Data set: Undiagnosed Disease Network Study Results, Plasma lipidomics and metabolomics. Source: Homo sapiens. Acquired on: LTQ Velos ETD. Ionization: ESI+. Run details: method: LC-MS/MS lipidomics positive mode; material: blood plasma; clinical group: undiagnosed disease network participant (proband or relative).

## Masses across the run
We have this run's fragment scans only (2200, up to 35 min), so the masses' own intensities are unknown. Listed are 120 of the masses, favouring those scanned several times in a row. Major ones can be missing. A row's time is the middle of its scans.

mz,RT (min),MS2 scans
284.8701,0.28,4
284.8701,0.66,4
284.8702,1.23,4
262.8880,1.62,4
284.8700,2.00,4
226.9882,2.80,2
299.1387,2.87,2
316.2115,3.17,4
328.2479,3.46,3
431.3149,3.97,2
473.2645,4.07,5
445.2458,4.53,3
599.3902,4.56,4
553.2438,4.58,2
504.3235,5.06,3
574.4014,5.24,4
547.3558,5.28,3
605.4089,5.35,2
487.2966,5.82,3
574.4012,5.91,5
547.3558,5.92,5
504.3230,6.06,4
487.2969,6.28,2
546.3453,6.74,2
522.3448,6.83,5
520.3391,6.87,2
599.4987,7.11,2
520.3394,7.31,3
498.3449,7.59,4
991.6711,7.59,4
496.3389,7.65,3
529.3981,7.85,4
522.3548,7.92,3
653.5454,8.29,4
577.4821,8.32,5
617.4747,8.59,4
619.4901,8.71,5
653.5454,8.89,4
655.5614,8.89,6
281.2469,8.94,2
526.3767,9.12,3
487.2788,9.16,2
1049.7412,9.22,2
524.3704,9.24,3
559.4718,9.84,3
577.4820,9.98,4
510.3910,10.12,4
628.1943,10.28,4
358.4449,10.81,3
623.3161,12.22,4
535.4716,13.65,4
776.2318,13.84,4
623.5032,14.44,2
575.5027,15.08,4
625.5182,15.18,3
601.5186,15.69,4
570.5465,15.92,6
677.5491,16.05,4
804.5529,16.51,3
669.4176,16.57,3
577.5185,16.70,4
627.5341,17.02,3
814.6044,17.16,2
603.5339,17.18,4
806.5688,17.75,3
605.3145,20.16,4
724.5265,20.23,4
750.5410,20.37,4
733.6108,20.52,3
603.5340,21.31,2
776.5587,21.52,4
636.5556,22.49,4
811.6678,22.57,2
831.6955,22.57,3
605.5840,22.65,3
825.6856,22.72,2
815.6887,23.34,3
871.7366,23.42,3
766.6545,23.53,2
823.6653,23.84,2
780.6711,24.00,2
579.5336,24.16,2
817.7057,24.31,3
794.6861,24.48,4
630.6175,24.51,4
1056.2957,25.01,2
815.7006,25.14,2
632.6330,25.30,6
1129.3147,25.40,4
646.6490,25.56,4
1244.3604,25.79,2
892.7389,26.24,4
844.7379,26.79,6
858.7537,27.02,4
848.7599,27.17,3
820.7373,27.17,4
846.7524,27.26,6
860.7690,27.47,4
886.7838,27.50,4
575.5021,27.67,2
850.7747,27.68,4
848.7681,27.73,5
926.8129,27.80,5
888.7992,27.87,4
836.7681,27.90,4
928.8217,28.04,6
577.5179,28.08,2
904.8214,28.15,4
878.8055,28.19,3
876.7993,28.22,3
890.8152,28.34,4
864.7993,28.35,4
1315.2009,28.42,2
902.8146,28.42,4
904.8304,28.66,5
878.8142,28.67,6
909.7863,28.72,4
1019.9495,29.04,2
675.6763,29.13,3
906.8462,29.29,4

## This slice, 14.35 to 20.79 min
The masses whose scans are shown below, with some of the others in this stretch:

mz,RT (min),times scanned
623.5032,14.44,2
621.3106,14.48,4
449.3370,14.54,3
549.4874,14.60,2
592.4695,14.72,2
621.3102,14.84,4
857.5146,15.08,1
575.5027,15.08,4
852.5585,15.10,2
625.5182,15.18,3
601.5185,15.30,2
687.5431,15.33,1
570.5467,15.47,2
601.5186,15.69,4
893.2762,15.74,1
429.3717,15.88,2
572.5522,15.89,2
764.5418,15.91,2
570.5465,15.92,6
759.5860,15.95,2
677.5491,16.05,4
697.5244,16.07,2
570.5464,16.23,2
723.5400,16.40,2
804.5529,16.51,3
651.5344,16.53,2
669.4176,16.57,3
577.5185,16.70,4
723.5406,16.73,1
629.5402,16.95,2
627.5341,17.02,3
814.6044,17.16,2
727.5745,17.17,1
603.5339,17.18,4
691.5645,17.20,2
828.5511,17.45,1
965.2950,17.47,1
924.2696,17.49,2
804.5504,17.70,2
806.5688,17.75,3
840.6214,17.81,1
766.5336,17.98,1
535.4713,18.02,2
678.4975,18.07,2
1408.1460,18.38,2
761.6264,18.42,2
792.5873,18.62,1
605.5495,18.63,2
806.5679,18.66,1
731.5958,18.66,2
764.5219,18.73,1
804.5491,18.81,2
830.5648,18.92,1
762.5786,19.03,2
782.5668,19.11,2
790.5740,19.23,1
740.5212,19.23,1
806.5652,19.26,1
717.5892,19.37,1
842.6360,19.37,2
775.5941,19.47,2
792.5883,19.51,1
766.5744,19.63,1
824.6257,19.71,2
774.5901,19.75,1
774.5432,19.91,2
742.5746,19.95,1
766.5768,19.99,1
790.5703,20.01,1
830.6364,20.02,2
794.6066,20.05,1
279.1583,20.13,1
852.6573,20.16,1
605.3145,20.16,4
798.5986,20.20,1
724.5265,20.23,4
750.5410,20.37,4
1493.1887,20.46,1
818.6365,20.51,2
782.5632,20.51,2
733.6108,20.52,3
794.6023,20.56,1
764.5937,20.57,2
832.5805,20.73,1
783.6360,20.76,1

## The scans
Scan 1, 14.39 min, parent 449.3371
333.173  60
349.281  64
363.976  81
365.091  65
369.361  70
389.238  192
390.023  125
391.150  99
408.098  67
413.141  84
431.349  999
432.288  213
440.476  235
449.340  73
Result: Tentative composition C26H45N2O4+. A better scan would help confirm this. Much of the strong signal is not assigned to this ion.

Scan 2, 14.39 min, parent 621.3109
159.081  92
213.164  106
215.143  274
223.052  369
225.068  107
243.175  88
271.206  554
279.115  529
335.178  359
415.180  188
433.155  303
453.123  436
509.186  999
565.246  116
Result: Likely formula C33H50O7P2 ([M+H]+, ion C33H51O7P2+). Estimated probability 0.96.
Fragment ions:
  565.246 C29H43O7P2+ (loss of C4H8)
  509.186 C25H35O7P2+ (loss of C8H16)
  453.123 C21H27O7P2+ (loss of C12H24)
  433.155 C19H31O7P2+ (loss of C14H20)
  415.180 C20H33O5P2+
  335.178 C19H28O3P+
  279.115 C15H20O3P+
  271.206 C19H27O+
  243.175 C17H23O+
  225.068 C11H14O3P+
  223.052 C11H12O3P+
  215.143 C15H19O+
  213.164 C16H21+
  159.081 C11H11O+

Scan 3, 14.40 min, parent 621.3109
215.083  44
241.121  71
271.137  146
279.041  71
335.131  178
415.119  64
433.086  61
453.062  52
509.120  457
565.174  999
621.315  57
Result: The ion is C33H51O7P2+. A better scan would help confirm this. Much of the strong signal is not assigned to this ion.

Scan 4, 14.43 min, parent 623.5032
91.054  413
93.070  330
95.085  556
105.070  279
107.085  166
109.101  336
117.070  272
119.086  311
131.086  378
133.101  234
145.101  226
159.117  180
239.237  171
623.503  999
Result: Likely formula C41H68O5 ([M+H-H2O]+, ion C41H67O4+). Estimated probability 0.96.
Fragment ions:
  623.503 C41H67O4+ precursor
  239.237 C16H31O+
  159.117 C12H15+
  145.101 C11H13+
  133.101 C10H13+
  131.086 C10H11+
  119.086 C9H11+
  117.070 C9H9+
  109.101 C8H13+
  107.085 C8H11+
  105.070 C8H9+
  95.085 C7H11+
  93.070 C7H9+
  91.054 C7H7+

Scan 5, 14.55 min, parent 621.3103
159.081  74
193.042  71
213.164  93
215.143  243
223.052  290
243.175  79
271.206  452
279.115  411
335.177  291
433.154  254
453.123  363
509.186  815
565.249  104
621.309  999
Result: Likely formula C33H50O7P2 ([M+H]+, ion C33H51O7P2+). Estimated probability 0.96. Likely class: Benzene and substituted derivatives.
Fragment ions:
  621.309 C33H51O7P2+ precursor
  565.249 C29H43O7P2+ (loss of C4H8)
  509.186 C25H35O7P2+ (loss of C8H16)
  453.123 C21H27O7P2+ (loss of C12H24)
  433.154 C19H31O7P2+ (loss of C14H20)
  335.177 C19H28O3P+
  279.115 C15H20O3P+
  271.206 C19H27O+
  243.175 C17H23O+
  223.052 C11H12O3P+
  215.143 C15H19O+
  213.164 C16H21+
  159.081 C11H11O+

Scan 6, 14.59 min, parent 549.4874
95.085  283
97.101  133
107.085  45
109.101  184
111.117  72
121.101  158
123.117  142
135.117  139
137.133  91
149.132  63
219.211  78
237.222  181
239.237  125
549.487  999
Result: Likely formula C35H66O5 ([M+H-H2O]+, ion C35H65O4+). Estimated probability 0.92. Likely class: Glycerolipids.
Fragment ions:
  549.487 C35H65O4+ precursor
  239.237 C16H31O+
  237.222 C16H29O+
  219.211 C16H27+
  149.132 C11H17+
  137.133 C10H17+
  135.117 C10H15+
  123.117 C9H15+
  121.101 C9H13+
  111.117 C8H15+
  109.101 C8H13+
  107.085 C8H11+
  97.101 C7H13+
  95.085 C7H11+

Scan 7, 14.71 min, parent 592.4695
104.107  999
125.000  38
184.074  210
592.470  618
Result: Lipid LPC O-24:1 (C32H66NO6P, [M+H]+); chains and positions are not fixed. Estimated probability 0.94.
Fragment ions:
  592.470 C32H67NO6P+ precursor
  184.074 C5H15NO4P+
  104.107 C5H14NO+

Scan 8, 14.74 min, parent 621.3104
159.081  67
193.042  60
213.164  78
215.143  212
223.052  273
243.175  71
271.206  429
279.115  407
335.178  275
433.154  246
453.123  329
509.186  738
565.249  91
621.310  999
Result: Likely formula C33H50O7P2 ([M+H]+, ion C33H51O7P2+). Estimated probability 0.96.
Fragment ions:
  621.310 C33H51O7P2+ precursor
  565.249 C29H43O7P2+ (loss of C4H8)
  509.186 C25H35O7P2+ (loss of C8H16)
  453.123 C21H27O7P2+ (loss of C12H24)
  433.154 C19H31O7P2+ (loss of C14H20)
  335.178 C19H28O3P+
  279.115 C15H20O3P+
  271.206 C19H27O+
  243.175 C17H23O+
  223.052 C11H12O3P+
  215.143 C15H19O+
  213.164 C16H21+
  159.081 C11H11O+

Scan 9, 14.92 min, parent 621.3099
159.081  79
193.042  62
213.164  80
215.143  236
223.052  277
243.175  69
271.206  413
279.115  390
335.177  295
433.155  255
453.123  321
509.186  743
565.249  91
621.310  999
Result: Likely formula C33H50O7P2 ([M+H]+, ion C33H51O7P2+). Estimated probability 0.96.
Fragment ions:
  621.310 C33H51O7P2+ precursor
  565.249 C29H43O7P2+ (loss of C4H8)
  509.186 C25H35O7P2+ (loss of C8H16)
  453.123 C21H27O7P2+ (loss of C12H24)
  433.155 C19H31O7P2+ (loss of C14H20)
  335.177 C19H28O3P+
  279.115 C15H20O3P+
  271.206 C19H27O+
  243.175 C17H23O+
  223.052 C11H12O3P+
  215.143 C15H19O+
  213.164 C16H21+
  159.081 C11H11O+

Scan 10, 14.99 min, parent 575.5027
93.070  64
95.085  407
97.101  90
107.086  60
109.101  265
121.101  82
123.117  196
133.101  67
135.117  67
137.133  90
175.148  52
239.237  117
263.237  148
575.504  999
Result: The ion is C37H67O4+. Estimated probability 0.99.
Fragment ions:
  575.504 C37H67O4+ precursor
  263.237 C18H31O+
  239.237 C16H31O+
  175.148 C13H19+
  137.133 C10H17+
  135.117 C10H15+
  133.101 C10H13+
  123.117 C9H15+
  121.101 C9H13+
  109.101 C8H13+
  107.086 C8H11+
  97.101 C7H13+
  95.085 C7H11+
  93.070 C7H9+

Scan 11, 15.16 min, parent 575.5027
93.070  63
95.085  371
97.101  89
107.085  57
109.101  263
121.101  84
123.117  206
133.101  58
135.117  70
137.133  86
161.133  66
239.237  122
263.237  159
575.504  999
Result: The ion is C37H67O4+. Estimated probability 0.99.
Fragment ions:
  575.504 C37H67O4+ precursor
  263.237 C18H31O+
  239.237 C16H31O+
  161.133 C12H17+
  137.133 C10H17+
  135.117 C10H15+
  133.101 C10H13+
  123.117 C9H15+
  121.101 C9H13+
  109.101 C8H13+
  107.085 C8H11+
  97.101 C7H13+
  95.085 C7H11+
  93.070 C7H9+

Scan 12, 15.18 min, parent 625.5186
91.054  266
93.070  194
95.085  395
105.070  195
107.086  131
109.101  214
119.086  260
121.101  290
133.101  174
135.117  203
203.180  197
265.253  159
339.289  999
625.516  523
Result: Likely formula C41H70O5 ([M+H-H2O]+, ion C41H69O4+). Estimated probability 0.98.
Fragment ions:
  625.516 C41H69O4+ precursor
  339.289 C21H39O3+
  265.253 C18H33O+
  203.180 C15H23+
  135.117 C10H15+
  133.101 C10H13+
  121.101 C9H13+
  119.086 C9H11+
  109.101 C8H13+
  107.086 C8H11+
  105.070 C8H9+
  95.085 C7H11+
  93.070 C7H9+
  91.054 C7H7+

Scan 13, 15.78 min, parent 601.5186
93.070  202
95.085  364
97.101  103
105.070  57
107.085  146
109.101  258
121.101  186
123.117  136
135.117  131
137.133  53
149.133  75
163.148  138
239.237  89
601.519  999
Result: Likely formula C39H70O5 ([M+H-H2O]+, ion C39H69O4+). Estimated probability 0.96.
Fragment ions:
  601.519 C39H69O4+ precursor
  239.237 C16H31O+
  163.148 C12H19+
  149.133 C11H17+
  137.133 C10H17+
  135.117 C10H15+
  123.117 C9H15+
  121.101 C9H13+
  109.101 C8H13+
  107.085 C8H11+
  105.070 C8H9+
  97.101 C7H13+
  95.085 C7H11+
  93.070 C7H9+

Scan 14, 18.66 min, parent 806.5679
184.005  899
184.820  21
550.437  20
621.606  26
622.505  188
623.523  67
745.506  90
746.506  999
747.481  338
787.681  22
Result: Tentative composition C46H81NO8P+. A better scan would help confirm this.

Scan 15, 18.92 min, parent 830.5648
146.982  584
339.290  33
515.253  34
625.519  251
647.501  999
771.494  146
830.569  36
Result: Likely formula C46H82NO8P ([M+Na]+, ion C46H82NNaO8P+). Estimated probability 0.78.
Fragment ions:
  830.569 C46H82NNaO8P+ precursor
  771.494 C43H73NaO8P+ (loss of C3H9N)
  146.982 C2H5NaO4P+

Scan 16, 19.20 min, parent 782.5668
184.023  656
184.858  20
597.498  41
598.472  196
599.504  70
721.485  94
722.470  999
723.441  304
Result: The ion is C44H81NO8P+. A better scan would help confirm this. Much of the strong signal is not assigned to this ion.

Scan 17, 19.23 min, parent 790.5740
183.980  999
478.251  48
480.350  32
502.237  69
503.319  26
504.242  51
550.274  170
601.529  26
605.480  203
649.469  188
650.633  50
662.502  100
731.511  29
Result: A weak lead: PC O-38:7, C46H80NO7P, [M+H]+. A better scan would help confirm this. Estimated probability 0.64.

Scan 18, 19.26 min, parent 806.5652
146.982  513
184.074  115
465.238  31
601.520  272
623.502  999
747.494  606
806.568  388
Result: Probably PC 36:3, C44H82NO8P, as [M+Na]+. Estimated probability 0.84.
Fragment ions:
  806.568 C44H82NNaO8P+ precursor
  747.494 C41H73NaO8P+ (loss of C3H9N)
  601.520 C39H69O4+
  146.982 C2H5NaO4P+

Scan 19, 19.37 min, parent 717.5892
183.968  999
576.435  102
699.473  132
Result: Tentative composition C40H82N2O6P+. A better scan would help confirm this.

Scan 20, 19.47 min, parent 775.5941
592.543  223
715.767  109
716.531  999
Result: Tentative composition C42H84N2O8P+. A better scan would help confirm this.

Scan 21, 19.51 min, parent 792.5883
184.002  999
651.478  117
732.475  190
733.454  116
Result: Likely formula C46H82NO7P ([M+H]+, ion C46H83NO7P+). A better scan would help confirm this. Estimated probability 0.77.

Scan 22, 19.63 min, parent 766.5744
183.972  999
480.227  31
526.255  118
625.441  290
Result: Tentative composition C44H81NO7P+. A better scan would help confirm this. Much of the strong signal is not assigned to this ion.

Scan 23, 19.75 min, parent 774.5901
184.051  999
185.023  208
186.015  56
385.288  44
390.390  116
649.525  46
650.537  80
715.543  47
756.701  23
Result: Tentative composition C43H83NO8P+. The selected precursor is its M+2 isotope peak. Estimated probability 0.68.

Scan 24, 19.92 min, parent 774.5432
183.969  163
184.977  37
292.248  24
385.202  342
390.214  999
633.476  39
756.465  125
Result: The ion is C45H77NO7P+. A better scan would help confirm this.

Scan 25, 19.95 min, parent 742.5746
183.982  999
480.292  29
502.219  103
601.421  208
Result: Tentative composition C42H81NO7P+. A better scan would help confirm this. Much of the strong signal is not assigned to this ion.

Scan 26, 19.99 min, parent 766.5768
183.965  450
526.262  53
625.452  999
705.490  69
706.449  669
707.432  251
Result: Tentative composition C44H81NO7P+. A better scan would help confirm this.

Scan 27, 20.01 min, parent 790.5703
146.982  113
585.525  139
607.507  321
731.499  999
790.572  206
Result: Likely formula C44H82NO7P ([M+Na]+, ion C44H82NNaO7P+). Estimated probability 0.77.
Fragment ions:
  790.572 C44H82NNaO7P+ precursor
  731.499 C41H73NaO7P+ (loss of C3H9N)
  585.525 C39H69O3+
  146.982 C2H5NaO4P+

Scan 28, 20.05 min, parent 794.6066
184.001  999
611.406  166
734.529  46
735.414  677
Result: Likely formula C46H84NO7P ([M+H]+, ion C46H85NO7P+). Estimated probability 0.70. Likely class: Glycerophospholipids. A better scan would help confirm this.
Fragment ions:
  611.406 C34H60O7P+ (loss of C12H25N)
  184.001 C3H7NO6P+

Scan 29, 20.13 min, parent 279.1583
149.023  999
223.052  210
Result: [M+H]+ of C16H22O4; a weak lead is Dibutyl phthalate, CCCCOC(=O)c1ccccc1C(=O)OCCCC or something close to it. Estimated probability 0.59. Likely class: Benzene and substituted derivatives.
Fragment ions:
  149.023 C8H5O3+ (loss of C8H18O)

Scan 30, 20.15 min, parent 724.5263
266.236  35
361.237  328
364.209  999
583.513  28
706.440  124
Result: Tentative composition C41H75NO7P+. A better scan would help confirm this.

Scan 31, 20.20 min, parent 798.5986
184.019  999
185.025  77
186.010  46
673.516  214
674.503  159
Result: Tentative composition C45H85NO8P+. A better scan would help confirm this. Much of the strong signal is not assigned to this ion.

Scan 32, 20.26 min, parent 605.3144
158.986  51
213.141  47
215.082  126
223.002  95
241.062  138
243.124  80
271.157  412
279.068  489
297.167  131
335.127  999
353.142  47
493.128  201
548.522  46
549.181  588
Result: The ion is C33H51O6P2+. A better scan would help confirm this.

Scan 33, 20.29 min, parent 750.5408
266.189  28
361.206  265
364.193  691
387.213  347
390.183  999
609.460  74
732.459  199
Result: Tentative composition C43H77NO7P+. A better scan would help confirm this. Estimated probability 0.72.
Fragment ions:
  390.183 C21H29NO4P+

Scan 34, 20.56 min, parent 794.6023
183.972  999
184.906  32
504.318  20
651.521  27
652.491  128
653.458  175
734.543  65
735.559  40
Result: Tentative composition C46H85NO7P+. A better scan would help confirm this. Much of the strong signal is not assigned to this ion.

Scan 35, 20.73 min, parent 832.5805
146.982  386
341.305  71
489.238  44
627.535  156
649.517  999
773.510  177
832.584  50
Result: A weak lead: PC 38:4, C46H84NO8P, [M+Na]+. Estimated probability 0.50.
Fragment ions:
  832.584 C46H84NNaO8P+ precursor
  773.510 C43H75NaO8P+ (loss of C3H9N)
  489.238 C25H39NaO6P+
  341.305 C21H41O3+
  146.982 C2H5NaO4P+

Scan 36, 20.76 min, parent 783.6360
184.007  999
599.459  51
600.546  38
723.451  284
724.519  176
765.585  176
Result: Probably SM 40:3;O2, C45H87N2O6P, as [M+H]+. A better scan would help confirm this. Estimated probability 0.71.

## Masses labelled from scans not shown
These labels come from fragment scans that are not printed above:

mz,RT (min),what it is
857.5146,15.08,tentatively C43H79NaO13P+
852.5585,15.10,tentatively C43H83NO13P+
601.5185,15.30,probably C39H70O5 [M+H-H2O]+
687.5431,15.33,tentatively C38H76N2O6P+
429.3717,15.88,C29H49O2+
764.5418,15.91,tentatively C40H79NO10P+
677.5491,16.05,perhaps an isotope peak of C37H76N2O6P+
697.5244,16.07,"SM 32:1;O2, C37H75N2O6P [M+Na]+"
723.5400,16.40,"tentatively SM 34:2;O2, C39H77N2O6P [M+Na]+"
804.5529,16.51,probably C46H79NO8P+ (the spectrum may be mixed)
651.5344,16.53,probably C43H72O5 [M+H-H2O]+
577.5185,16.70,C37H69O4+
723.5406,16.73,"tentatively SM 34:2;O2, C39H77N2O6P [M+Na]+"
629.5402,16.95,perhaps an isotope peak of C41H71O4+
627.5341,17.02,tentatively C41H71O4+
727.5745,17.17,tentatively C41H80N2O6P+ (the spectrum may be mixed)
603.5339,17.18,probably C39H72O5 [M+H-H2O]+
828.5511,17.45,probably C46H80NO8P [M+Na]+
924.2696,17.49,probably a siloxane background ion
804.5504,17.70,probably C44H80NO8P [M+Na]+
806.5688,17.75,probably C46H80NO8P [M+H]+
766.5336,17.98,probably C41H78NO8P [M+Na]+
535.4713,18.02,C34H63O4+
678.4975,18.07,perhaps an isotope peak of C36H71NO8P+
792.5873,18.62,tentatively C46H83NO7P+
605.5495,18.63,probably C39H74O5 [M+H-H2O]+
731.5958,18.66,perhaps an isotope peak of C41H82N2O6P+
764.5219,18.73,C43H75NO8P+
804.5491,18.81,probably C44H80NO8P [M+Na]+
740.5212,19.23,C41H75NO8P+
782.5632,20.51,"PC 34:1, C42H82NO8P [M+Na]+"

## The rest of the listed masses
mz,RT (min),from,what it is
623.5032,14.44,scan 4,probably C41H68O5 [M+H-H2O]+
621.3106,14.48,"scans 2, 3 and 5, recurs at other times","probably C33H50O7P2 [M+H]+ (perhaps background, or a peak's tail)"
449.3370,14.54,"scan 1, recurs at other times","tentatively C26H45N2O4+ (the spectrum may be mixed) (perhaps background, or a peak's tail)"
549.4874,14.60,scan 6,probably C35H66O5 [M+H-H2O]+
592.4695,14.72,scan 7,"LPC O-24:1, C32H66NO6P [M+H]+"
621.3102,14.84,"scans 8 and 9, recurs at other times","probably C33H50O7P2 [M+H]+ (perhaps background, or a peak's tail)"
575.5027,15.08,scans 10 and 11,C37H67O4+
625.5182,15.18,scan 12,probably C41H70O5 [M+H-H2O]+
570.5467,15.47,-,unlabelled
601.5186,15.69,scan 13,probably C39H70O5 [M+H-H2O]+
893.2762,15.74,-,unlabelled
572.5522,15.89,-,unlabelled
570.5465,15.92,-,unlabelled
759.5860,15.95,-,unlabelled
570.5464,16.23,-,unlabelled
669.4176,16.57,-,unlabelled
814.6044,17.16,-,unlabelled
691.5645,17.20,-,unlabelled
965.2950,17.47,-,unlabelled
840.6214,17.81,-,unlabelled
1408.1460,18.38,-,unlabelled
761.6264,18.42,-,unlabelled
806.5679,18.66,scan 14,tentatively C46H81NO8P+
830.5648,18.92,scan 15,probably C46H82NO8P [M+Na]+
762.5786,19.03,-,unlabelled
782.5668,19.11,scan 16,probably C44H81NO8P+ (the spectrum may be mixed)
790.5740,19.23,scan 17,"tentatively PC O-38:7, C46H80NO7P [M+H]+"
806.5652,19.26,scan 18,"likely PC 36:3, C44H82NO8P [M+Na]+"
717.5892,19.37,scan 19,tentatively C40H82N2O6P+
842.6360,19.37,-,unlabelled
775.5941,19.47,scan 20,tentatively C42H84N2O8P+
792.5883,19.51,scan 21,probably C46H82NO7P [M+H]+
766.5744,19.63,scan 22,tentatively C44H81NO7P+ (the spectrum may be mixed)
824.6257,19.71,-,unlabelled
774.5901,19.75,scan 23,perhaps an isotope peak of C43H83NO8P+
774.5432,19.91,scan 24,probably C45H77NO7P+
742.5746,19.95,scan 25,tentatively C42H81NO7P+ (the spectrum may be mixed)
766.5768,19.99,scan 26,tentatively C44H81NO7P+
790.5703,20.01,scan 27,probably C44H82NO7P [M+Na]+
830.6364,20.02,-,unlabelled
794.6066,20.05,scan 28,probably C46H84NO7P [M+H]+
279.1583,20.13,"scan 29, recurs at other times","tentatively Dibutyl phthalate or an isomer, C16H22O4 [M+H]+, usually a lab contaminant (perhaps background, or a peak's tail)"
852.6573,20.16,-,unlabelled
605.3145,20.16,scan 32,probably C33H51O6P2+
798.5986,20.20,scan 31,tentatively C45H85NO8P+ (the spectrum may be mixed)
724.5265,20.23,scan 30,tentatively C41H75NO7P+
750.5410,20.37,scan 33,tentatively C43H77NO7P+
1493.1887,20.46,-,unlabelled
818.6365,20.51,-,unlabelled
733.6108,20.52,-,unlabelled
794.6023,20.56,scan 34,tentatively C46H85NO7P+ (the spectrum may be mixed)
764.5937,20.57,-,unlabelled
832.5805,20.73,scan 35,"tentatively PC 38:4, C46H84NO8P [M+Na]+"
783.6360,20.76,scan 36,"likely SM 40:3;O2, C45H87N2O6P [M+H]+"